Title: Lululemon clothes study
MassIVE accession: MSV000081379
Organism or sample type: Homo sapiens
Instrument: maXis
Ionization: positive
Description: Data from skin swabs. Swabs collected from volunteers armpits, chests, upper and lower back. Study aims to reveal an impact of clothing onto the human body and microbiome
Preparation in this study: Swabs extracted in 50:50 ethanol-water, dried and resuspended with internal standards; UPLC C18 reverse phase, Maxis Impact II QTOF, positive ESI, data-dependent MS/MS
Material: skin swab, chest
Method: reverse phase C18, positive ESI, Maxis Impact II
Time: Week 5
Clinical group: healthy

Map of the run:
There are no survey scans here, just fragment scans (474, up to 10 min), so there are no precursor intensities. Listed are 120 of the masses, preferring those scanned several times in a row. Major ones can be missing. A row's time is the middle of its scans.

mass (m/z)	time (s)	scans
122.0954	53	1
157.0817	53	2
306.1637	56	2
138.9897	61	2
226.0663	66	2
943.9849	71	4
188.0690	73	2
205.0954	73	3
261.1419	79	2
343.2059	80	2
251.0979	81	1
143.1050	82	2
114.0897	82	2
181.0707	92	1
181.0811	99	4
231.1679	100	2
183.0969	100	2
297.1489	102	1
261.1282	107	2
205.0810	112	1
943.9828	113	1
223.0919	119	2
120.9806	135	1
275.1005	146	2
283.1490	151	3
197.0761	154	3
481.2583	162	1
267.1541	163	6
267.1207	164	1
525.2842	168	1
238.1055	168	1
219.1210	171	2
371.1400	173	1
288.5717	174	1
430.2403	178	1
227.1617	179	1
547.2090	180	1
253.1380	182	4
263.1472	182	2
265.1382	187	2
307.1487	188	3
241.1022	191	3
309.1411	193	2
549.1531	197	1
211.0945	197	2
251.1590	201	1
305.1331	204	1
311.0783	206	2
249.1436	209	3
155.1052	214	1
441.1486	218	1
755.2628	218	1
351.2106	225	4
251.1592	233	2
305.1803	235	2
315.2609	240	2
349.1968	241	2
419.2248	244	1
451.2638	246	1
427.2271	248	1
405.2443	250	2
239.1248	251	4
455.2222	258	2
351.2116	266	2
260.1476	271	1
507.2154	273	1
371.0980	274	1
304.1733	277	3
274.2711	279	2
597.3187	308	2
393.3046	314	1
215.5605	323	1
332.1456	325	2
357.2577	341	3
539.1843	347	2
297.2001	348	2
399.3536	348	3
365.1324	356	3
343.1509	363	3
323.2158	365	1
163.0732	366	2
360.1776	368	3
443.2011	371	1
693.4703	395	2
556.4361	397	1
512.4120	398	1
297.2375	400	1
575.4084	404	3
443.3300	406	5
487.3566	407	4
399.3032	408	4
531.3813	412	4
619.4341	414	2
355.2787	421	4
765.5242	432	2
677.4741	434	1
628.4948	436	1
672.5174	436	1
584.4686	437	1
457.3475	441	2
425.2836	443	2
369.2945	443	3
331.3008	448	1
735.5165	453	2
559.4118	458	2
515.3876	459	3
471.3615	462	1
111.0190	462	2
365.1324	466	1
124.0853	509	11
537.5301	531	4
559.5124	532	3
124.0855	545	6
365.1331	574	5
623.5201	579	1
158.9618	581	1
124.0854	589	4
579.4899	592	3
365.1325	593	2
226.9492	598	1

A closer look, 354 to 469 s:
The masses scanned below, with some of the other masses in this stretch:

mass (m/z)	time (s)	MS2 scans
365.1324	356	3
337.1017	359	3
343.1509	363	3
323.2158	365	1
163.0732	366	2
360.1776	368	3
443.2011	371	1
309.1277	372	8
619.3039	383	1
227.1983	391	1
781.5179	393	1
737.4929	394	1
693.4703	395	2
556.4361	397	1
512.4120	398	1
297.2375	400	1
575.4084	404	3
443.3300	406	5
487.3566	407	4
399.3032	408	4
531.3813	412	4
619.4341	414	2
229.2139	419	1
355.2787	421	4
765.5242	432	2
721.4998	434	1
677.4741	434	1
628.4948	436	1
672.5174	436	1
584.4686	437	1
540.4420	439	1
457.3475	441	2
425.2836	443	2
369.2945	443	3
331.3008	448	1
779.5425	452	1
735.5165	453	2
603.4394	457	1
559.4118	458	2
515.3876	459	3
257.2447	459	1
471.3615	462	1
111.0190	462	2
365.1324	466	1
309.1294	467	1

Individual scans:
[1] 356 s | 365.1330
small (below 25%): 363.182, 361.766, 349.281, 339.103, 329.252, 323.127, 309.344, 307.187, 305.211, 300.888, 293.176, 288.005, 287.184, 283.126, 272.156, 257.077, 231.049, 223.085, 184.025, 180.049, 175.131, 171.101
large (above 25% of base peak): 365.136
Best ion formula, uncertain: C20H22NaO5+. Another ion of the same compound would help confirm this.

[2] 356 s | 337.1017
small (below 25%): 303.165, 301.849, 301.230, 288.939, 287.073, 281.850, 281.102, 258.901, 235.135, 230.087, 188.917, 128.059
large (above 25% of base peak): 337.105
Best ion formula, uncertain: C18H18NaO5+. Another ion of the same compound would help confirm this.

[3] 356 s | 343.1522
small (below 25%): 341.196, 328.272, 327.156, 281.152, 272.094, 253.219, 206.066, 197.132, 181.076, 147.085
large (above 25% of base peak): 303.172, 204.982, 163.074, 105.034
[M+H]+ of C20H22O5; best candidate, uncertain: Di(propylene glycol) dibenzoate, CC(COCC(C)OC(=O)c1ccccc1)OC(=O)c1ccccc1.

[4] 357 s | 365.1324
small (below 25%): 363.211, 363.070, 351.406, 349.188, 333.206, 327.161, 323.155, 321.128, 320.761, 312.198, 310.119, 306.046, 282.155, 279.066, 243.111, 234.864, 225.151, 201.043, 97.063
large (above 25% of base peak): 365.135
Best ion formula, uncertain: C20H22NaO5+. Another ion of the same compound would help confirm this.

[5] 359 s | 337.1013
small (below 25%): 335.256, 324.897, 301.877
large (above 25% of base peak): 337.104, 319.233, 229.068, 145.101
Best ion formula, uncertain: C18H18NaO5+. Another ion of the same compound would help confirm this.

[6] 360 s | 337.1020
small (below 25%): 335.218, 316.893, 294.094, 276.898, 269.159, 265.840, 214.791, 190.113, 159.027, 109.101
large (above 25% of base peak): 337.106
Best ion formula, uncertain: C18H18NaO5+. Another ion of the same compound would help confirm this.

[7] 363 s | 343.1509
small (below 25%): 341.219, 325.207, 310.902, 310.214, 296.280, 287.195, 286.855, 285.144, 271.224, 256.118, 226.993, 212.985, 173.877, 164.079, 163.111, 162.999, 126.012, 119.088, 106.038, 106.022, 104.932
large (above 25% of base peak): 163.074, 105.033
Likely Di(propylene glycol) dibenzoate, CC(COCC(C)OC(=O)c1ccccc1)OC(=O)c1ccccc1 or a close isomer (C20H22O5, [M+H]+). This scan alone may not settle the call.
Annotated peaks: 105.033 C7H5O+ | 163.074 C10H11O2+ | 163.111 C11H15O+
Ranked candidates for C20H22O5 [M+H]+: Di(propylene glycol) dibenzoate, CC(COCC(C)OC(=O)c1ccccc1)OC(=O)c1ccccc1: 0.41 | 2-(2-benzoyloxypropoxy)propyl benzoate, CC(COC(=O)c1ccccc1)OCC(C)OC(=O)c1ccccc1: 0.07 | 3-(3-benzoyloxypropoxy)propyl benzoate, O=C(OCCCOCCCOC(=O)c1ccccc1)c1ccccc1: 0.07 | not listed: 0.45

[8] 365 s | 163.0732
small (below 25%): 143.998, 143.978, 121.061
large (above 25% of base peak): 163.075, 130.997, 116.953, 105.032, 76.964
Ion formula C10H11O2+; adduct and structure open. This scan alone may not settle the call.

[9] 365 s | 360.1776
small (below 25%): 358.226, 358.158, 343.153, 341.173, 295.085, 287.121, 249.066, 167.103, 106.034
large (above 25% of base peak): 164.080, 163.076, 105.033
Comes out with scan 7, and the two masses fit one molecule, C20H22O5, as [M+H]+ there and [M+NH4]+ here. That would make the ion C20H26NO5+.
Annotated peaks: 105.033 C7H5O+ | 163.076 C10H11O2+ | 343.153 C20H23O5+

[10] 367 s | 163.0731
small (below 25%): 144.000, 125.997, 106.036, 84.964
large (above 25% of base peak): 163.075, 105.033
Best ion formula, uncertain: C10H11O2+. This scan alone may not settle the call.

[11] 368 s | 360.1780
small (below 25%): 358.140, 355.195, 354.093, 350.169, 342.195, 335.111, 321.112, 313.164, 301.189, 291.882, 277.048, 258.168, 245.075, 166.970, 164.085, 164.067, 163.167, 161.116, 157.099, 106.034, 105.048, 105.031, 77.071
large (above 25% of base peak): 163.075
Comes out with scan 7, and together they fit one molecule, C20H22O5, as [M+H]+ there and [M+NH4]+ here. The ion is then C20H26NO5+.
Annotated peaks: 161.116 C8H17O3+ | 163.075 C10H11O2+

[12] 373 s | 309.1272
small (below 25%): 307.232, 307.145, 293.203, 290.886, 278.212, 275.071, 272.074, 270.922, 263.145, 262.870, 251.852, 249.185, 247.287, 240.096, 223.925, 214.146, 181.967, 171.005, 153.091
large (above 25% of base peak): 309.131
Best ion formula, uncertain: C14H22NaO6+. Another ion of the same compound would help confirm this.

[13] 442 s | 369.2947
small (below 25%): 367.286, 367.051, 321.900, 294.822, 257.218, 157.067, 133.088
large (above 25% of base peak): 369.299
Best ion formula, uncertain: C20H42NaO4+. Another ion of the same compound would help confirm this.

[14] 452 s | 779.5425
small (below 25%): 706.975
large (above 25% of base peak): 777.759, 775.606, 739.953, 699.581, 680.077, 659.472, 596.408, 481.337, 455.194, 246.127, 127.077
Best ion formula, uncertain: C39H80NaO13+. Another ion of the same compound would help confirm this.

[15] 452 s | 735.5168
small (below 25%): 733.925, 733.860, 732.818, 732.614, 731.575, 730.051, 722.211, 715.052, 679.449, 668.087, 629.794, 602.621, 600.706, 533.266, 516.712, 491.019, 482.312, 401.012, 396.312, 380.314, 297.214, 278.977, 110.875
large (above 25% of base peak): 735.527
Best ion formula, uncertain: C37H76NaO12+. Another ion of the same compound would help confirm this.

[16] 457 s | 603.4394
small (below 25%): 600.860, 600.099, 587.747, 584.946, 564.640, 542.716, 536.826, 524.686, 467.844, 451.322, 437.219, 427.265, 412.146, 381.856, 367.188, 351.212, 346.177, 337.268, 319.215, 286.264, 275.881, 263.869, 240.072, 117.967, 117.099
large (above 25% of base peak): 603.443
Best ion formula, uncertain: C31H64NaO9+. Another ion of the same compound would help confirm this.

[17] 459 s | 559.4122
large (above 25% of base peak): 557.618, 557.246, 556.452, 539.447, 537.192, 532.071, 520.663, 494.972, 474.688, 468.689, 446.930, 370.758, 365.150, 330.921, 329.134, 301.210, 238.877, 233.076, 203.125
Best ion formula, uncertain: C29H60NaO8+. Another ion of the same compound would help confirm this.

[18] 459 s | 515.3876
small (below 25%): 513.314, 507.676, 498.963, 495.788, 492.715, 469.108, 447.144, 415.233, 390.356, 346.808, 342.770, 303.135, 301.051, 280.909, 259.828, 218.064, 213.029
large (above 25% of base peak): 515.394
Ion formula C27H56NaO7+; adduct and structure open. Another ion of the same compound would help confirm this.

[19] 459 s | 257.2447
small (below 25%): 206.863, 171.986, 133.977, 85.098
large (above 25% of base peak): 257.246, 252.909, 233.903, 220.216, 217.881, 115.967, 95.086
Best ion formula, uncertain: C16H33O2+. This scan alone may not settle the call. Some main peaks are unassigned, so the spectrum may be mixed.

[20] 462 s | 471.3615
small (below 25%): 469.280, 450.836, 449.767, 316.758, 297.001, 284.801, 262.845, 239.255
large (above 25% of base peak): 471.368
Ion formula C25H52NaO6+; adduct and structure open. Another ion of the same compound would help confirm this.

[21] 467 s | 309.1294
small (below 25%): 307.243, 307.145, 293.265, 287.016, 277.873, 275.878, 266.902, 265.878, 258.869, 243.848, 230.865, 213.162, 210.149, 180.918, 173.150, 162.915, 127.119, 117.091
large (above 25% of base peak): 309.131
Ion formula C14H22NaO6+; adduct and structure open. Another ion of the same compound would help confirm this.

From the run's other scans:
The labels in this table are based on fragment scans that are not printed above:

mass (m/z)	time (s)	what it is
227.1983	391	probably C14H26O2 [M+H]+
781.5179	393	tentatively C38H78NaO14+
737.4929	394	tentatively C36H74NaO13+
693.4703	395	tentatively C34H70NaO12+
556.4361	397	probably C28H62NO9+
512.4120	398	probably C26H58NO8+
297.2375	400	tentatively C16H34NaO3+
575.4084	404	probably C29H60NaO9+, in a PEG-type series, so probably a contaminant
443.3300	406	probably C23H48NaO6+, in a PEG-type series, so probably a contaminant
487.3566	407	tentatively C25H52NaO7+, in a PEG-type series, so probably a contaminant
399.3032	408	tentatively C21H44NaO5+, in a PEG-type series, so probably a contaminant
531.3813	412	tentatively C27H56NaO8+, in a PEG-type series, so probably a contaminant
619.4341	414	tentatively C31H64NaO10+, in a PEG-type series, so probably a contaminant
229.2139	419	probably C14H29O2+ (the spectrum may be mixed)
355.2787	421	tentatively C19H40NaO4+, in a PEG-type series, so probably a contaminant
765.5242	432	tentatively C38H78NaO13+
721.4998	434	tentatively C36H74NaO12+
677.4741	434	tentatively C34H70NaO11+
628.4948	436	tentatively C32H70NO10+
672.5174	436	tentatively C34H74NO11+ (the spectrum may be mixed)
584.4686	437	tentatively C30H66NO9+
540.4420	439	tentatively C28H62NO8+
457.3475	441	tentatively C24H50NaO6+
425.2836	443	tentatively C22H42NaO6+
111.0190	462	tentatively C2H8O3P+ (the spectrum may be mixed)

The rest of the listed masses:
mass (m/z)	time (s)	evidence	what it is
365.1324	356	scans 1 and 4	tentatively C20H22NaO5+
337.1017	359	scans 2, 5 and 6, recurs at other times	tentatively C18H18NaO5+ (perhaps background, or a peak's tail)
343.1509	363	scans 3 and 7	likely Di(propylene glycol) dibenzoate or an isomer, C20H22O5 [M+H]+, usually a lab contaminant
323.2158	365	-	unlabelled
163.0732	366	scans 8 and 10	probably C10H11O2+
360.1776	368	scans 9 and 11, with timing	probably [M+NH4]+ of the molecule that gives 343.1509 (likely Di(propylene glycol) dibenzoate or an isomer), usually a lab contaminant
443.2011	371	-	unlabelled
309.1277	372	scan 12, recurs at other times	tentatively C14H22NaO6+ (perhaps background, or a peak's tail)
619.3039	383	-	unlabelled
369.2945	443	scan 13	tentatively C20H42NaO4+
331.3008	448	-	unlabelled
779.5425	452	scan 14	tentatively C39H80NaO13+
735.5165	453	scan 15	tentatively C37H76NaO12+
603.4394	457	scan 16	tentatively C31H64NaO9+
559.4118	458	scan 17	tentatively C29H60NaO8+
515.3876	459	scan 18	probably C27H56NaO7+
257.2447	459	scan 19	tentatively C16H33O2+ (the spectrum may be mixed)
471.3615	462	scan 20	probably C25H52NaO6+
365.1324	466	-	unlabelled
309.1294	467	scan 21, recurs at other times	probably C14H22NaO6+ (perhaps background, or a peak's tail)

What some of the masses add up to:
- At 363 s, 2 masses probably come from one molecule, likely Di(propylene glycol) dibenzoate or an isomer (C20H22O5), usually a lab contaminant: 343.1509 [M+H]+ and 360.1776 [M+NH4]+.